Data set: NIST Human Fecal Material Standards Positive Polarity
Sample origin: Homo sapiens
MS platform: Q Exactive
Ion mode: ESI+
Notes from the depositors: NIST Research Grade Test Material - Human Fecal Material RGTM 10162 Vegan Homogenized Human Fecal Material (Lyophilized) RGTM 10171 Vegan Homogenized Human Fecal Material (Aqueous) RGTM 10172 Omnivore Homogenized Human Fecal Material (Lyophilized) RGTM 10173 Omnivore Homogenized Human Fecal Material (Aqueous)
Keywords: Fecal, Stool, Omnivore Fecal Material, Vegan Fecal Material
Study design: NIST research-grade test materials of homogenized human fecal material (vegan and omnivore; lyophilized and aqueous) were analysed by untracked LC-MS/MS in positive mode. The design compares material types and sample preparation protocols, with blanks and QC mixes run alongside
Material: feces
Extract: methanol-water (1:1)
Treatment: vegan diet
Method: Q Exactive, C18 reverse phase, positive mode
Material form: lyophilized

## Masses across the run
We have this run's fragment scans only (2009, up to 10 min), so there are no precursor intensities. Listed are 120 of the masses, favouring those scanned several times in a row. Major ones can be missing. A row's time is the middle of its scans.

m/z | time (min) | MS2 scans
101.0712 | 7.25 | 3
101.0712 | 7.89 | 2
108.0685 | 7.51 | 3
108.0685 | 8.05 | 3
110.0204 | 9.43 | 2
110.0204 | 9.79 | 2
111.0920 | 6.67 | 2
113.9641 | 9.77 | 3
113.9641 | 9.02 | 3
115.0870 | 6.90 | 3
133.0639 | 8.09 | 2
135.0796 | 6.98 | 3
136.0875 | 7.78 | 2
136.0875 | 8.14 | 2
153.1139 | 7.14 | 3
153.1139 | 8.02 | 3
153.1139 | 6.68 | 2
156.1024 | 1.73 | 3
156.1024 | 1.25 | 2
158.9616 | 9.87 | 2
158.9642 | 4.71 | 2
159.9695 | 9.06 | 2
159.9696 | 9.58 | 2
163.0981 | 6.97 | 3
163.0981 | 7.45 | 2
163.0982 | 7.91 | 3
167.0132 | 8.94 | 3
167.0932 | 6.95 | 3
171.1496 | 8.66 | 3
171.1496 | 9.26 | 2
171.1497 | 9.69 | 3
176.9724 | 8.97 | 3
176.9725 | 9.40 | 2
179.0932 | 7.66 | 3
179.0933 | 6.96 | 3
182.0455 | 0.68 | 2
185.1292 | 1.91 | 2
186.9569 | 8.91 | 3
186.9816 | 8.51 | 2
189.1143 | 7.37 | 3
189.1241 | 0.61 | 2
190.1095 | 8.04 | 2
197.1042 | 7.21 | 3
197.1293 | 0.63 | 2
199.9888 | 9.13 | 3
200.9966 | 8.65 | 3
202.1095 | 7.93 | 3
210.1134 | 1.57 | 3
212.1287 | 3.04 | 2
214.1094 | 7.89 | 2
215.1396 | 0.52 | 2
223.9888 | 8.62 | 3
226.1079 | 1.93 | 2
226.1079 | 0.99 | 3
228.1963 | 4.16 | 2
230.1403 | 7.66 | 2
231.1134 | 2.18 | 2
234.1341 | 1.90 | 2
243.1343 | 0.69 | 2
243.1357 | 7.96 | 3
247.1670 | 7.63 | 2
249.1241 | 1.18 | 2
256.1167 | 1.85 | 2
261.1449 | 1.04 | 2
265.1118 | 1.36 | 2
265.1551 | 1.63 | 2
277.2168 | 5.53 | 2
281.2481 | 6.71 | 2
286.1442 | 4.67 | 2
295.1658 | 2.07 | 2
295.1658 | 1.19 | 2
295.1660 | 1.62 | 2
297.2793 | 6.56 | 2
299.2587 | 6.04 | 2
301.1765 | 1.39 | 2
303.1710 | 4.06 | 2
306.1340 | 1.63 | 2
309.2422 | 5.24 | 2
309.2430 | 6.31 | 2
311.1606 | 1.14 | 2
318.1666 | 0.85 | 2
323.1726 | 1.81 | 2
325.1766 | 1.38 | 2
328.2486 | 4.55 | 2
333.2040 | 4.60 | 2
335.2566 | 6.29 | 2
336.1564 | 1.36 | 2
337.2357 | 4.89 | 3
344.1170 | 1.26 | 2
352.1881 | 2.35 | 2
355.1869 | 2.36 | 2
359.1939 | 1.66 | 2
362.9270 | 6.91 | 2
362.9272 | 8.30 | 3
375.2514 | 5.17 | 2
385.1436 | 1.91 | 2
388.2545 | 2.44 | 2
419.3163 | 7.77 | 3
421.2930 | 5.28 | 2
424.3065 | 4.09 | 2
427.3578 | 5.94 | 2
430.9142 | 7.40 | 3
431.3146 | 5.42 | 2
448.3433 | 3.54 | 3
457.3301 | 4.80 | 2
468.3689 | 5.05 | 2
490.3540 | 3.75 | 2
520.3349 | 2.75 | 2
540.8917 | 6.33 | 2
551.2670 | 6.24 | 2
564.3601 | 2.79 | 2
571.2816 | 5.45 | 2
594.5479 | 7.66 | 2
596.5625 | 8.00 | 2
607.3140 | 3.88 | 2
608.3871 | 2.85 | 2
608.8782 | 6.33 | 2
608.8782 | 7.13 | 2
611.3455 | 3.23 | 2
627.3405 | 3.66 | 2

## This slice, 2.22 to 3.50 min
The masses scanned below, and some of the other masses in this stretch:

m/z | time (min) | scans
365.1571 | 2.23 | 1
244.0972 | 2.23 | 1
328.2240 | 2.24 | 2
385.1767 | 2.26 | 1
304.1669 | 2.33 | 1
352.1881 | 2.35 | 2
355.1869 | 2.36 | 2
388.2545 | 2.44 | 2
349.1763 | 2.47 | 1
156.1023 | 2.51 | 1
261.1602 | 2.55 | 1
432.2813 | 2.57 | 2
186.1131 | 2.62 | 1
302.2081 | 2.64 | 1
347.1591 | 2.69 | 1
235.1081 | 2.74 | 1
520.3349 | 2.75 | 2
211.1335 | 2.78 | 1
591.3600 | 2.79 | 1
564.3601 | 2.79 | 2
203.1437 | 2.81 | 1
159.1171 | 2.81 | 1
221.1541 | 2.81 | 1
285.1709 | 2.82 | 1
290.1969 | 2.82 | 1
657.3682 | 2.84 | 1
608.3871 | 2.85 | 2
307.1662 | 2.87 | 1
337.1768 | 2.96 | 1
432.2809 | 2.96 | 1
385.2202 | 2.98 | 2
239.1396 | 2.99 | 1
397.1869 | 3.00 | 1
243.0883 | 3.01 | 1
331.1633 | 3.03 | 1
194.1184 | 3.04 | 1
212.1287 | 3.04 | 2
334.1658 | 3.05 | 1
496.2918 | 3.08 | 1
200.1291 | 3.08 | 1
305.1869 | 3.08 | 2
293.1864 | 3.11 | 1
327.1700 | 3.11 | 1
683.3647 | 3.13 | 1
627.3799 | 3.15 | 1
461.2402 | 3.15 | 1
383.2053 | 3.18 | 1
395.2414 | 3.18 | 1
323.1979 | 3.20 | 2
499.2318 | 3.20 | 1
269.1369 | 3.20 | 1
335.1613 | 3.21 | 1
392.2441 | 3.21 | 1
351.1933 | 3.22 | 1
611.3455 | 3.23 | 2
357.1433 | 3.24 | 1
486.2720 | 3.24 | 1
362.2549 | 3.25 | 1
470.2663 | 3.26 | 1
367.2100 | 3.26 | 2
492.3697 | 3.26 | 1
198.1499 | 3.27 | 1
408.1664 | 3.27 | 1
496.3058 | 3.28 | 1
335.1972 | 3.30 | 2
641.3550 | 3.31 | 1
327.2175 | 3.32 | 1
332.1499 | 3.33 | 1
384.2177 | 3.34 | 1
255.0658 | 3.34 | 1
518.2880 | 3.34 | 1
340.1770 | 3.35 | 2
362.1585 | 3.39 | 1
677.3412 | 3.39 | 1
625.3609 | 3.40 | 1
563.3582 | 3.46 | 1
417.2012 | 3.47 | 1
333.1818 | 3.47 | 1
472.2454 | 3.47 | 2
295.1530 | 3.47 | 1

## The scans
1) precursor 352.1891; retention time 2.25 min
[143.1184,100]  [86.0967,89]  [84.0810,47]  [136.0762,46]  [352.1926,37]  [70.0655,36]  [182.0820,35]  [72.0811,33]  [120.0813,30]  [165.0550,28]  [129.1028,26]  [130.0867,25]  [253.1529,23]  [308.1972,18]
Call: Tentatively Gly-Leu-Tyr, CC(C)CC(NC(=O)CN)C(=O)NC(Cc1ccc(O)cc1)C(=O)O or a related isomer (C17H25N3O5, [M+H]+).
Peak formulas, by exact mass: m/z 308.1972 C16H26N3O3+ (CO2 lost); m/z 182.0820 C9H12NO3+; m/z 165.0550 C9H9O3+; m/z 143.1184 C7H15N2O+; m/z 136.0762 C8H10NO+; m/z 130.0867 C6H12NO2+; m/z 129.1028 C6H13N2O+; m/z 120.0813 C8H10N+; m/z 86.0967 C5H12N+; m/z 84.0810 C5H10N+; m/z 72.0811 C4H10N+; m/z 70.0655 C4H8N+
Candidates for C17H25N3O5 [M+H]+, with the chance of each: 0.15 Gly-Leu-Tyr, CC(C)CC(NC(=O)CN)C(=O)NC(Cc1ccc(O)cc1)C(=O)O; 0.11 Gly-Ile-Tyr, CCC(C)C(NC(=O)CN)C(=O)NC(Cc1ccc(O)cc1)C(=O)O; 0.74 something else

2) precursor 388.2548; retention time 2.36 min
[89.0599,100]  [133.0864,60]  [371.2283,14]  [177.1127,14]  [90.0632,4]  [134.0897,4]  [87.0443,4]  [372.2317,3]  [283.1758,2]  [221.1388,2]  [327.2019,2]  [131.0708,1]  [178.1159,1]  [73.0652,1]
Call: [M+NH4]+ of C16H34O9, probably Octaethylene glycol, OCCOCCOCCOCCOCCOCCOCCOCCO. Likely class: Organooxygen compounds.
Peak formulas, by exact mass: m/z 371.2283 C16H35O9+ (NH3 lost); m/z 177.1127 C8H17O4+; m/z 133.0864 C6H13O3+; m/z 89.0599 C4H9O2+; m/z 87.0443 C4H7O2+
Candidates for C16H34O9 [M+NH4]+, with the chance of each: 0.90 Octaethylene glycol, OCCOCCOCCOCCOCCOCCOCCOCCO; 0.10 something else

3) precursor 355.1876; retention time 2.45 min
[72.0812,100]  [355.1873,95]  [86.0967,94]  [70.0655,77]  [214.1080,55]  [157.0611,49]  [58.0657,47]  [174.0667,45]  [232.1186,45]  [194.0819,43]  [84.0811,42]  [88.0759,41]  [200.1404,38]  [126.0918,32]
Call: Best ion formula, uncertain: C17H27N2O6+.
Peak formulas, by exact mass: m/z 355.1873 C17H27N2O6+ precursor; m/z 232.1186 C10H18NO5+; m/z 214.1080 C10H16NO4+; m/z 194.0819 C10H12NO3+; m/z 157.0611 C6H9N2O3+; m/z 126.0918 C7H12NO+; m/z 88.0759 C4H10NO+; m/z 86.0967 C5H12N+; m/z 84.0811 C5H10N+; m/z 72.0812 C4H10N+; m/z 70.0655 C4H8N+; m/z 58.0657 C3H8N+
Candidates for C17H26N2O6 [M+H]+, with the chance of each: 0.07 CCN(CC)C(=O)COC(=O)C=CC(=O)OCC(=O)N1CCCCC1; 0.04 CC(C)CC(C(=O)O)N1CC2OC(C(=O)N3CCCCC3)C(O2)C1=O; 0.89 something else

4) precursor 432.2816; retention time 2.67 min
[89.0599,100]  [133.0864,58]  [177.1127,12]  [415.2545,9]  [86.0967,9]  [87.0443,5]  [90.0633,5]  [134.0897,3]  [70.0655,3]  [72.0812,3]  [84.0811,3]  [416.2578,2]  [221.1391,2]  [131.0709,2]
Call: [M+NH4]+ of C18H38O10, probably Nonaethylene glycol, OCCOCCOCCOCCOCCOCCOCCOCCOCCO. Likely class: Organooxygen compounds.
Peak formulas, by exact mass: m/z 415.2545 C18H39O10+ (NH3 lost); m/z 177.1127 C8H17O4+; m/z 133.0864 C6H13O3+; m/z 89.0599 C4H9O2+; m/z 87.0443 C4H7O2+
Candidates for C18H38O10 [M+NH4]+, with the chance of each: 0.87 Nonaethylene glycol, OCCOCCOCCOCCOCCOCCOCCOCCOCCO; 0.13 something else

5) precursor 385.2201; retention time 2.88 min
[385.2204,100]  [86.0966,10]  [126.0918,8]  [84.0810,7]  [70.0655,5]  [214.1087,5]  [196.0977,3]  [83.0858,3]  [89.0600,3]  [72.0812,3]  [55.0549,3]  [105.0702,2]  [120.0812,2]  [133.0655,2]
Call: Small ions: 126.0918 C7H12NO+, 120.0812 C8H10N+, 105.0702 C8H9+, 89.0600 C4H9O2+, 86.0966 C5H12N+, 84.0810 C5H10N+, 83.0858 C6H11+, 72.0812 C4H10N+, 70.0655 C4H8N+, 55.0549 C4H7+. Often a marker: 120.0812 (phenylalanine immonium), 89.0600 (polyethylene glycol unit), 86.0966 (leucine or isoleucine immonium); isomers are possible. Formula: undetermined. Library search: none.

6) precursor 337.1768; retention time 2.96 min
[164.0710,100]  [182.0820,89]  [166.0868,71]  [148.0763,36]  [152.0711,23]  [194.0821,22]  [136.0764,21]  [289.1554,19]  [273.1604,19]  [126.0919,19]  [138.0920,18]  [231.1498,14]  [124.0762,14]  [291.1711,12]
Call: C17H25N2O5+; most likely C17H24N2O5 as [M+H]+. No structure assigned.
Peak formulas, by exact mass: m/z 291.1711 C16H23N2O3+ (CH2O2 lost); m/z 289.1554 C16H21N2O3+ (CH4O2 lost); m/z 273.1604 C16H21N2O2+ (CH2O2 + H2O lost); m/z 231.1498 C14H19N2O+; m/z 194.0821 C10H12NO3+; m/z 182.0820 C9H12NO3+; m/z 166.0868 C9H12NO2+; m/z 164.0710 C9H10NO2+; m/z 152.0711 C8H10NO2+; m/z 148.0763 C9H10NO+; m/z 138.0920 C8H12NO+; m/z 136.0764 C8H10NO+; m/z 126.0919 C7H12NO+; m/z 124.0762 C7H10NO+

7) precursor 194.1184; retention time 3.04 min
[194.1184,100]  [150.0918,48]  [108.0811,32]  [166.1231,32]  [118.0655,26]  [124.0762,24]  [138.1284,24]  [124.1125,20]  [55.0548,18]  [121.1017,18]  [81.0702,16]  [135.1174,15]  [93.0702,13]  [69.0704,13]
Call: Best ion formula, uncertain: C11H16NO2+.
Peak formulas, by exact mass: m/z 194.1184 C11H16NO2+ precursor; m/z 166.1231 C10H16NO+ (CO lost); m/z 150.0918 C9H12NO+ (C2H4O lost); m/z 138.1284 C9H16N+ (C2O2 lost); m/z 135.1174 C10H15+ (CHNO2 lost); m/z 124.1125 C8H14N+ (C3H2O2 lost); m/z 124.0762 C7H10NO+ (C4H6O lost); m/z 121.1017 C9H13+ (C2H3NO2 lost); m/z 118.0655 C8H8N+ (C3H8O2 lost); m/z 108.0811 C7H10N+ (C4H6O2 lost); m/z 93.0702 C7H9+; m/z 81.0702 C6H9+; m/z 69.0704 C5H9+; m/z 55.0548 C4H7+

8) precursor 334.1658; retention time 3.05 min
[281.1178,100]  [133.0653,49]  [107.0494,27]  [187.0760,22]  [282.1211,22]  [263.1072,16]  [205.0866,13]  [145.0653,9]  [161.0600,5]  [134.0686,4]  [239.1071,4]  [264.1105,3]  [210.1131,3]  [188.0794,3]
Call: C18H24NO5+; most likely C18H20O5 as [M+NH4]+. No structure assigned.
Peak formulas, by exact mass: m/z 281.1178 C18H17O3+ (2 H2O + NH3 lost); m/z 263.1072 C18H15O2+; m/z 239.1071 C16H15O2+; m/z 205.0866 C12H13O3+; m/z 187.0760 C12H11O2+; m/z 161.0600 C10H9O2+; m/z 145.0653 C10H9O+; m/z 133.0653 C9H9O+; m/z 107.0494 C7H7O+

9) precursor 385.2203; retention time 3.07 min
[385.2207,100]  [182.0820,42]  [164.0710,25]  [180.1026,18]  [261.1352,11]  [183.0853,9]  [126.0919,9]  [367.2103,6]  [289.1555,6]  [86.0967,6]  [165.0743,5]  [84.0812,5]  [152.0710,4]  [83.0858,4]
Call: Level 4: C16H28N6O5 | [M+H]+.
Peak formulas, by exact mass: m/z 385.2207 C16H29N6O5+ precursor; m/z 367.2103 C16H27N6O4+ (H2O lost); m/z 261.1352 C13H17N4O2+; m/z 182.0820 C9H12NO3+; m/z 180.1026 C10H14NO2+; m/z 164.0710 C9H10NO2+; m/z 152.0710 C8H10NO2+; m/z 126.0919 C7H12NO+; m/z 86.0967 C5H12N+; m/z 84.0812 C5H10N+; m/z 83.0858 C6H11+

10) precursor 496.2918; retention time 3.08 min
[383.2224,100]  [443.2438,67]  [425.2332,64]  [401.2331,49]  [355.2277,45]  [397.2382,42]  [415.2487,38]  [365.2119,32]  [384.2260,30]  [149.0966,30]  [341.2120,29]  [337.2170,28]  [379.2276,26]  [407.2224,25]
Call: C26H42NO8+; most likely C26H38O8 as [M+NH4]+. No structure assigned.
Peak formulas, by exact mass: m/z 443.2438 C26H35O6+ (2 H2O + NH3 lost); m/z 425.2332 C26H33O5+; m/z 415.2487 C25H35O5+; m/z 407.2224 C26H31O4+; m/z 401.2331 C24H33O5+; m/z 397.2382 C25H33O4+; m/z 383.2224 C24H31O4+; m/z 379.2276 C25H31O3+; m/z 365.2119 C24H29O3+; m/z 355.2277 C23H31O3+; m/z 337.2170 C23H29O2+; m/z 149.0966 C10H13O+
Candidates for C26H38O8 [M+NH4]+, with the chance of each: 0.11 C=C1CC2C(C)(CCC(=O)O)C(C(C)(C)O)CCC2(C)C2C(=O)OC(C)(C(=O)OC)C(=O)C12C; 0.06 C=C1CC2C(C)(CCC(=O)O)C(C(C)(C)O)CCC2(C)C2(C(=O)OC)C(=O)C(C)(O)C(=O)C12C; 0.83 something else

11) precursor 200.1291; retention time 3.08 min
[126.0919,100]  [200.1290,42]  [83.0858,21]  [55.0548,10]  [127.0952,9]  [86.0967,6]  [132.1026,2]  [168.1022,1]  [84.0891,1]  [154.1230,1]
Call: C10H18NO3+; most likely C10H17NO3 as [M+H]+. No structure assigned.
Peak formulas, by exact mass: m/z 200.1290 C10H18NO3+ precursor; m/z 126.0919 C7H12NO+ (C3H6O2 lost); m/z 86.0967 C5H12N+; m/z 83.0858 C6H11+; m/z 55.0548 C4H7+

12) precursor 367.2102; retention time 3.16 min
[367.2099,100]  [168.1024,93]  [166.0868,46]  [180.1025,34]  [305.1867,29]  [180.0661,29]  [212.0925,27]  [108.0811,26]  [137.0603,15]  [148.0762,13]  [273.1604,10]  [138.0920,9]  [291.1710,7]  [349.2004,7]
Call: Best ion formula, uncertain: C18H32NaO6+. This ion alone may not settle the call. Some main peaks are unassigned, so the spectrum may be mixed.

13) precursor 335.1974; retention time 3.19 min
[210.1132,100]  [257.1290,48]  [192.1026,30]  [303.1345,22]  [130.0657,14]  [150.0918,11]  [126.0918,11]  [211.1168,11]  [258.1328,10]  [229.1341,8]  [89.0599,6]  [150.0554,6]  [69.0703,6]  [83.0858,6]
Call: Small ions: 150.0918 C9H12NO+, 130.0657 C9H8N+, 126.0918 C7H12NO+, 89.0599 C4H9O2+, 83.0858 C6H11+, 69.0703 C5H9+. Candidate ion formulas, none certain: C18H27N2O4+, score 0.37. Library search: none.

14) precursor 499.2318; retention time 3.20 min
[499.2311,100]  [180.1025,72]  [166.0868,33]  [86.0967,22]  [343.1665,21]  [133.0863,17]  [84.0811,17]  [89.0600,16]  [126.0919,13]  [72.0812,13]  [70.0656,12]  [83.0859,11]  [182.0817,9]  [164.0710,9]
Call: Small ions: 133.0863 C6H13O3+, 126.0919 C7H12NO+, 89.0600 C4H9O2+, 86.0967 C5H12N+, 84.0811 C5H10N+, 83.0859 C6H11+, 72.0812 C4H10N+, 70.0656 C4H8N+. Often a marker: 133.0863 (polyethylene glycol unit), 89.0600 (polyethylene glycol unit), 86.0967 (leucine or isoleucine immonium); isomers are possible. Formula: undetermined. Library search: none.

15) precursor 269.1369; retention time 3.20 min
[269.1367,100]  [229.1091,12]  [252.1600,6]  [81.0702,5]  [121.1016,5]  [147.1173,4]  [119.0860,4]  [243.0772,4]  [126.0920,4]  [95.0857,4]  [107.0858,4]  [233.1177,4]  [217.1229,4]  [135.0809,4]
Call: The ion is C12H22NaO5+. This ion alone may not settle the call.

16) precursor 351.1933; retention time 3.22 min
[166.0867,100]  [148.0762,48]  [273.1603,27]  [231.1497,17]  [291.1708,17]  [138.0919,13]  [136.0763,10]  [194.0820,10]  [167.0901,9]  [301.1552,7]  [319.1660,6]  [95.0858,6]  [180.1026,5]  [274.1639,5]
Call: Best ion formula, uncertain: C18H27N2O5+.
Peak formulas, by exact mass: m/z 319.1660 C17H23N2O4+ (CH4O lost); m/z 301.1552 C17H21N2O3+; m/z 291.1708 C16H23N2O3+ (C2H4O2 lost); m/z 273.1603 C16H21N2O2+ (C2H6O3 lost); m/z 231.1497 C14H19N2O+; m/z 194.0820 C10H12NO3+; m/z 180.1026 C10H14NO2+; m/z 166.0867 C9H12NO2+; m/z 148.0762 C9H10NO+; m/z 138.0919 C8H12NO+; m/z 136.0763 C8H10NO+; m/z 95.0858 C7H11+

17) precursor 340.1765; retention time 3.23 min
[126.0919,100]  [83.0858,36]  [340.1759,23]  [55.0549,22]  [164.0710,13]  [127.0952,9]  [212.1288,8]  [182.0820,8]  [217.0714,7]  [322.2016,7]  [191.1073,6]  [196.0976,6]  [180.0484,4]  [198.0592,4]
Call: Best ion formula, uncertain: C17H26NO6+. A better scan would help confirm this.
Peak formulas, by exact mass: m/z 340.1759 C17H26NO6+ precursor; m/z 217.0714 C9H13O6+; m/z 212.1288 C11H18NO3+; m/z 196.0976 C10H14NO3+; m/z 191.1073 C12H15O2+; m/z 182.0820 C9H12NO3+; m/z 164.0710 C9H10NO2+; m/z 126.0919 C7H12NO+; m/z 83.0858 C6H11+; m/z 55.0549 C4H7+

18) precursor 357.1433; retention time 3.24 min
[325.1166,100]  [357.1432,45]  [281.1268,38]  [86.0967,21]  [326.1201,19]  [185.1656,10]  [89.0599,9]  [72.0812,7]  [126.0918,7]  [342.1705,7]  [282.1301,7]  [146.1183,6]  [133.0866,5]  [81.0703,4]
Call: C17H22N2NaO5+; most likely C17H22N2O5 as [M+Na]+. No structure assigned. A better scan would help confirm this.
Peak formulas, by exact mass: m/z 357.1432 C17H22N2NaO5+ precursor; m/z 325.1166 C16H18N2NaO4+ (CH4O lost); m/z 281.1268 C15H18N2NaO2+ (C2H4O3 lost); m/z 146.1183 C7H16NO2+; m/z 126.0918 C7H12NO+; m/z 86.0967 C5H12N+; m/z 81.0703 C6H9+; m/z 72.0812 C4H10N+

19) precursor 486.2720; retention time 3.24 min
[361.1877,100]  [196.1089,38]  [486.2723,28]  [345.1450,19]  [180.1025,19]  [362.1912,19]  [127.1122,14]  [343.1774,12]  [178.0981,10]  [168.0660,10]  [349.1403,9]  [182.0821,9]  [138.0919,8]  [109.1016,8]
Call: Small ions: 168.0660 C8H10NO3+, 138.0919 C8H12NO+, 127.1122 C8H15O+, 109.1016 C8H13+. Formula: undetermined. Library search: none.

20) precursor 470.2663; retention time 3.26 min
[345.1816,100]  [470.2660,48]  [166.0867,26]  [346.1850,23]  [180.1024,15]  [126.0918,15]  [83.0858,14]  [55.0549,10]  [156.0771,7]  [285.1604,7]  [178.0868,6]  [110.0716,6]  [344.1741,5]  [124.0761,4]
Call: Best ion formula, uncertain: C26H36N3O5+. May be an in-source fragment.
Peak formulas, by exact mass: m/z 470.2660 C26H36N3O5+ precursor; m/z 345.1816 C19H25N2O4+; m/z 285.1604 C17H21N2O2+; m/z 180.1024 C10H14NO2+; m/z 178.0868 C10H12NO2+; m/z 166.0867 C9H12NO2+; m/z 156.0771 C6H10N3O2+; m/z 126.0918 C7H12NO+; m/z 110.0716 C5H8N3+; m/z 83.0858 C6H11+; m/z 55.0549 C4H7+

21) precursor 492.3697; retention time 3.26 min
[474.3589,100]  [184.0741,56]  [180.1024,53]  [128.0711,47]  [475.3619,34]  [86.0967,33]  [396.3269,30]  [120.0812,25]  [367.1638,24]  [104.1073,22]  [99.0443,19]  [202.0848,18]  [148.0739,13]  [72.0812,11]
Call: Neutral losses: H2O to 474.3589. Small ions: 128.0711 C6H10NO2+, 120.0812 C8H10N+, 104.1073 C5H14NO+, 99.0443 C5H7O2+, 86.0967 C5H12N+, 72.0812 C4H10N+. Often a marker: 120.0812 (phenylalanine immonium), 104.1073 (choline); isomers are possible. Formula: undetermined. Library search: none.

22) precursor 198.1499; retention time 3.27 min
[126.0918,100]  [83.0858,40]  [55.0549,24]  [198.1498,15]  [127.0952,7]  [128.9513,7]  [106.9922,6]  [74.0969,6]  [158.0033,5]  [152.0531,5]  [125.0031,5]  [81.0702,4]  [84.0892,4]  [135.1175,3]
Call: Best ion formula, uncertain: C11H20NO2+.
Peak formulas, by exact mass: m/z 198.1498 C11H20NO2+ precursor; m/z 126.0918 C7H12NO+ (C4H8O lost); m/z 83.0858 C6H11+; m/z 81.0702 C6H9+; m/z 74.0969 C4H12N+; m/z 55.0549 C4H7+

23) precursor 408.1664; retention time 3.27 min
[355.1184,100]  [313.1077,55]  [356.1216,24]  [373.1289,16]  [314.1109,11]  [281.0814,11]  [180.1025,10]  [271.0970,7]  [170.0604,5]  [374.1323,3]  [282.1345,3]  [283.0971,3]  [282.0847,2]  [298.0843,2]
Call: [M+NH4]+ of C20H22O8; best candidate, uncertain: COc1cc(CCC(=O)O)cc(-c2cc(CCC(=O)O)cc(OC)c2O)c1O. Likely class: Phenylpropanoic acids.
Peak formulas, by exact mass: m/z 373.1289 C20H21O7+ (H2O + NH3 lost); m/z 355.1184 C20H19O6+ (2 H2O + NH3 lost); m/z 313.1077 C18H17O5+; m/z 281.0814 C17H13O4+; m/z 271.0970 C16H15O4+; m/z 180.1025 C10H14NO2+; m/z 170.0604 C11H8NO+
Candidates for C20H22O8 [M+NH4]+, with the chance of each: 0.64 COc1cc(CCC(=O)O)cc(-c2cc(CCC(=O)O)cc(OC)c2O)c1O; 0.36 something else

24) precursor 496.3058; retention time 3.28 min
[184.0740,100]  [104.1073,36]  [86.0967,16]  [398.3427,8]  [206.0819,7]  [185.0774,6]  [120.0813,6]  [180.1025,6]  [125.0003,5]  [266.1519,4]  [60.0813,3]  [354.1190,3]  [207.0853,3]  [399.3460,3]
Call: [M+H]+ of PC 15:0, C23H46NO8P.
Peak formulas, by exact mass: m/z 266.1519 C11H25NO4P+; m/z 206.0819 C11H12NO3+; m/z 184.0740 C5H15NO4P+; m/z 180.1025 C10H14NO2+; m/z 125.0003 C2H6O4P+; m/z 120.0813 C8H10N+; m/z 104.1073 C5H14NO+; m/z 86.0967 C5H12N+

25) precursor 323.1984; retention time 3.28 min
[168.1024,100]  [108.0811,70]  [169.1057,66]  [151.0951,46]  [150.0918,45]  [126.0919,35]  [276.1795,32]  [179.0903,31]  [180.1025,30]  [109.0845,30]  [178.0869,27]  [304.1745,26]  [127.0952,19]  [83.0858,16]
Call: Small ions: 150.0918 C9H12NO+, 126.0919 C7H12NO+, 108.0811 C7H10N+, 83.0858 C6H11+. Formula: undetermined. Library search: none.

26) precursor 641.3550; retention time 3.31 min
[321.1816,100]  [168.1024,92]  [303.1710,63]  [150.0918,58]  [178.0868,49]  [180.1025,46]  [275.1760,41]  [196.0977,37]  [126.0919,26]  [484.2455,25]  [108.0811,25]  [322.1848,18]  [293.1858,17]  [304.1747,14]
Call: Best ion formula, uncertain: C34H49N4O8+. This ion alone may not settle the call.
Peak formulas, by exact mass: m/z 484.2455 C26H34N3O6+; m/z 321.1816 C17H25N2O4+; m/z 303.1710 C17H23N2O3+; m/z 275.1760 C16H23N2O2+; m/z 196.0977 C10H14NO3+; m/z 180.1025 C10H14NO2+; m/z 178.0868 C10H12NO2+; m/z 168.1024 C9H14NO2+; m/z 150.0918 C9H12NO+; m/z 126.0919 C7H12NO+; m/z 108.0811 C7H10N+

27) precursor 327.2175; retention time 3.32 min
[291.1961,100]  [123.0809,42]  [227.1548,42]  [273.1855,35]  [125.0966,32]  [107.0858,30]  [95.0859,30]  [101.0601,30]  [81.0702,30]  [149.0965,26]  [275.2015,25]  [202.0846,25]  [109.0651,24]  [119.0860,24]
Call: C18H31O5+; most likely C18H30O5 as [M+H]+. No structure assigned.
Peak formulas, by exact mass: m/z 291.1961 C18H27O3+ (2 H2O lost); m/z 273.1855 C18H25O2+ (3 H2O lost); m/z 149.0965 C10H13O+; m/z 125.0966 C8H13O+; m/z 123.0809 C8H11O+; m/z 119.0860 C9H11+; m/z 109.0651 C7H9O+; m/z 107.0858 C8H11+; m/z 101.0601 C5H9O2+; m/z 95.0859 C7H11+; m/z 81.0702 C6H9+

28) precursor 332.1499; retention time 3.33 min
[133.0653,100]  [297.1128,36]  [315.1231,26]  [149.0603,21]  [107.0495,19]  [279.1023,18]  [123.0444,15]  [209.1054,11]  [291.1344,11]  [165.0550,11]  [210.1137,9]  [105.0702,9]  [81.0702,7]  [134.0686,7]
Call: C18H22NO5+; most likely C18H18O5 as [M+NH4]+. No structure assigned. Likely class: Furanoid lignans.
Peak formulas, by exact mass: m/z 315.1231 C18H19O5+ (NH3 lost); m/z 297.1128 C18H17O4+ (H2O + NH3 lost); m/z 279.1023 C18H15O3+ (2 H2O + NH3 lost); m/z 210.1137 C11H16NO3+; m/z 209.1054 C11H15NO3+•; m/z 165.0550 C9H9O3+; m/z 149.0603 C9H9O2+; m/z 133.0653 C9H9O+; m/z 123.0444 C7H7O2+; m/z 107.0495 C7H7O+; m/z 105.0702 C8H9+; m/z 81.0702 C6H9+
Candidates for C18H18O5 [M+NH4]+, with the chance of each: 0.16 5-Hydroxyenterolactone, O=C1OCC(Cc2cccc(O)c2)C1Cc1cc(O)cc(O)c1; 0.09 4-Hydroxyenterolactone, O=C1OCC(Cc2cccc(O)c2)C1Cc1ccc(O)c(O)c1; 0.04 2-Hydroxyenterolactone, O=C1OCC(Cc2cccc(O)c2)C1Cc1cccc(O)c1O; 0.71 something else

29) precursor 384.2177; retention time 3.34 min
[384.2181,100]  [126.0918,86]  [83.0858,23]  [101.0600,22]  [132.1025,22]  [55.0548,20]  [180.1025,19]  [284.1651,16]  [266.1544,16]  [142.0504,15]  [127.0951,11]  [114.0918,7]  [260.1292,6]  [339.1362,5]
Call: Best ion formula, uncertain: C23H30NO4+.
Peak formulas, by exact mass: m/z 384.2181 C23H30NO4+ precursor; m/z 284.1651 C18H22NO2+; m/z 266.1544 C18H20NO+; m/z 260.1292 C15H18NO3+; m/z 180.1025 C10H14NO2+; m/z 142.0504 C6H8NO3+; m/z 132.1025 C6H14NO2+; m/z 126.0918 C7H12NO+; m/z 114.0918 C6H12NO+; m/z 101.0600 C5H9O2+; m/z 83.0858 C6H11+; m/z 55.0548 C4H7+

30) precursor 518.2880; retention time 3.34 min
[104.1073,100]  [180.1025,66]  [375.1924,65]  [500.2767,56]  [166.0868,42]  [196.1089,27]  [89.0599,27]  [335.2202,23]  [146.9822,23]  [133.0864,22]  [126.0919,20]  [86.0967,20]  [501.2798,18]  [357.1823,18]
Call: Elutes with scan 24, and together they fit one molecule, C23H46NO8P, as [M+H]+ there and [M+Na]+ here. Without that clue: Neutral losses: H2O to 500.2767. Small ions: 133.0864 C6H13O3+, 126.0919 C7H12NO+, 104.1073 C5H14NO+, 89.0599 C4H9O2+, 86.0967 C5H12N+. Often a marker: 133.0864 (polyethylene glycol unit), 104.1073 (choline), 89.0599 (polyethylene glycol unit); isomers are possible. Candidate ion formulas, none certain: C27H40N3O7+, score 0.24. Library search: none.

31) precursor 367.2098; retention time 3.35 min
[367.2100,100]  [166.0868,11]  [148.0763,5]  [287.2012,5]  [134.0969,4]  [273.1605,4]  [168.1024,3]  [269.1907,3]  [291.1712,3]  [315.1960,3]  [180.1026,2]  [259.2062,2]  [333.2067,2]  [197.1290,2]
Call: Best ion formula, uncertain: C18H32NaO6+. A better scan would help confirm this.

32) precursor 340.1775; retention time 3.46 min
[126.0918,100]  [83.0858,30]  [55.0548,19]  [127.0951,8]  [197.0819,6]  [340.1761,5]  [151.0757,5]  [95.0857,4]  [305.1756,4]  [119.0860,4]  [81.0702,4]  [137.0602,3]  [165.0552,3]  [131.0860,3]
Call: Best ion formula, uncertain: C17H26NO6+.
Peak formulas, by exact mass: m/z 340.1761 C17H26NO6+ precursor; m/z 197.0819 C10H13O4+; m/z 151.0757 C9H11O2+; m/z 126.0918 C7H12NO+; m/z 95.0857 C7H11+; m/z 83.0858 C6H11+; m/z 55.0548 C4H7+

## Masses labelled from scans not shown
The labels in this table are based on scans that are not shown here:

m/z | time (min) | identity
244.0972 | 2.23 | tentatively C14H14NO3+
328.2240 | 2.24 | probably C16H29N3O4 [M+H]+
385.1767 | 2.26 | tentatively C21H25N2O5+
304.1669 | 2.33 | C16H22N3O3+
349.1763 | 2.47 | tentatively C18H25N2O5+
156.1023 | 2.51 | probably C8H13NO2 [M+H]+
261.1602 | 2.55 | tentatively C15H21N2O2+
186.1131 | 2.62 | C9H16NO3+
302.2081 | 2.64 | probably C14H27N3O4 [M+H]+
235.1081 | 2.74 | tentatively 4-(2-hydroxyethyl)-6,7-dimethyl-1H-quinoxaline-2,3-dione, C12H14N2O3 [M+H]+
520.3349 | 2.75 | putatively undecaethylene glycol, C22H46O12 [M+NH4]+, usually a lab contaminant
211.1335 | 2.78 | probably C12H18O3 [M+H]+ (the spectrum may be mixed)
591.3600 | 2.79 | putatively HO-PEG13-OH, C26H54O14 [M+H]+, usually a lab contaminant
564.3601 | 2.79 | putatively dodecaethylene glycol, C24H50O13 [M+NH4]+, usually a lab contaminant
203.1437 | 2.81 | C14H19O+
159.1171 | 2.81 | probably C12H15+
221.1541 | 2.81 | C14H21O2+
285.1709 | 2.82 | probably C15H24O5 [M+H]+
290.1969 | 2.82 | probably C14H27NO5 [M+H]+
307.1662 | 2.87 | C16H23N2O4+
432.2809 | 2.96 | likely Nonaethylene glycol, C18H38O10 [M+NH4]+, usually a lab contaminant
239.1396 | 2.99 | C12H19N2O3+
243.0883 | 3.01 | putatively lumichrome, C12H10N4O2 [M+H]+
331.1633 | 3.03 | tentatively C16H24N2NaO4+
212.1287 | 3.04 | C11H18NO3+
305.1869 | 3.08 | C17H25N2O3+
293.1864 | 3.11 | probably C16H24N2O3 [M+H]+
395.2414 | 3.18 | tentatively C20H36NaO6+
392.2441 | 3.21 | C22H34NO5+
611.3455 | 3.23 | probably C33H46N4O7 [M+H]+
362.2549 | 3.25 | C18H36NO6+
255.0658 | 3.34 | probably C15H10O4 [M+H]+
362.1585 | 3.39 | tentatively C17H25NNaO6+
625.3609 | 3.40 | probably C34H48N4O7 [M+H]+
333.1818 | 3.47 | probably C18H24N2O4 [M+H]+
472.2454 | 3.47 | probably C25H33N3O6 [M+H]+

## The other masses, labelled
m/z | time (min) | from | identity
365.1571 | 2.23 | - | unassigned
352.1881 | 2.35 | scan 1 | tentatively Gly-Leu-Tyr or an isomer, C17H25N3O5 [M+H]+
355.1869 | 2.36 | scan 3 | tentatively C17H27N2O6+
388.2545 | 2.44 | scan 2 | likely Octaethylene glycol, C16H34O9 [M+NH4]+, usually a lab contaminant
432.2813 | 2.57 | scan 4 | likely Nonaethylene glycol, C18H38O10 [M+NH4]+, usually a lab contaminant
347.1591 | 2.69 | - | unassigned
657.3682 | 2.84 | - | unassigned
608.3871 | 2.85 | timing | probably [M+NH4]+ of the molecule that gives 591.3600 (putatively HO-PEG13-OH), usually a lab contaminant
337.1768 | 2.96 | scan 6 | probably C17H24N2O5 [M+H]+
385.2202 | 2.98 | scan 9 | probably C16H28N6O5 [M+H]+
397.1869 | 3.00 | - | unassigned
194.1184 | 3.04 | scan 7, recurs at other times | tentatively C11H16NO2+ (perhaps background, or a peak's tail)
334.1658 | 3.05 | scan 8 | probably C18H20O5 [M+NH4]+
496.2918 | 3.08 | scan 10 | probably C26H38O8 [M+NH4]+
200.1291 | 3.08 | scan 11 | probably C10H17NO3 [M+H]+
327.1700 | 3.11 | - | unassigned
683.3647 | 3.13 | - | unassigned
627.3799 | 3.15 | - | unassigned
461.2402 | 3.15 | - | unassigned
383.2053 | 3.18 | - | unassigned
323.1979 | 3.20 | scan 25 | unassigned
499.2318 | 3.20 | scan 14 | unassigned
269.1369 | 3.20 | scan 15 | probably C12H22NaO5+
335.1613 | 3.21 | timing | probably [M+H]+ of the molecule that gives 357.1433 (C17H22N2O5)
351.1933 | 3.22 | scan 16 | tentatively C18H27N2O5+
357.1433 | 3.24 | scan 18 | probably C17H22N2O5 [M+Na]+
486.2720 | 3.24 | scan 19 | unassigned
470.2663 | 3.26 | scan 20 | tentatively C26H36N3O5+
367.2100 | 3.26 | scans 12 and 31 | tentatively C18H32NaO6+ (the spectrum may be mixed)
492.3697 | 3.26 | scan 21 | unassigned
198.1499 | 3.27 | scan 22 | tentatively C11H20NO2+
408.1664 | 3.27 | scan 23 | tentatively COc1cc(CCC(=O)O)cc(-c2cc(CCC(=O)O)cc(OC)c2O)c1O, C20H22O8 [M+NH4]+
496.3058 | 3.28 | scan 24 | PC 15:0, C23H46NO8P [M+H]+
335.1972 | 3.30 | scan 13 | unassigned
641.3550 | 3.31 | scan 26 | tentatively C34H49N4O8+
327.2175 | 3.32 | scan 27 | probably C18H30O5 [M+H]+
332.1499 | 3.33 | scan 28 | probably C18H18O5 [M+NH4]+
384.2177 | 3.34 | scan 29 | tentatively C23H30NO4+
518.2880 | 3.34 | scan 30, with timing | probably [M+Na]+ of the molecule that gives 496.3058 (PC 15:0)
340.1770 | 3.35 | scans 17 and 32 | tentatively C17H26NO6+
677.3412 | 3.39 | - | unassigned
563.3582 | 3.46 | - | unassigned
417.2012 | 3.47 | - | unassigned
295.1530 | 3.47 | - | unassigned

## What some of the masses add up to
- At 2.79 min, 2 masses probably come from one molecule, putatively HO-PEG13-OH (C26H54O14), usually a lab contaminant: 591.3600 [M+H]+ and 608.3871 [M+NH4]+.
- At 3.24 min, 2 masses probably come from one molecule, C17H22N2O5: 357.1433 [M+Na]+ and 335.1613 [M+H]+.
- At 3.28 min, 2 masses probably come from one molecule, PC 15:0 (C23H46NO8P): 496.3058 [M+H]+ and 518.2880 [M+Na]+.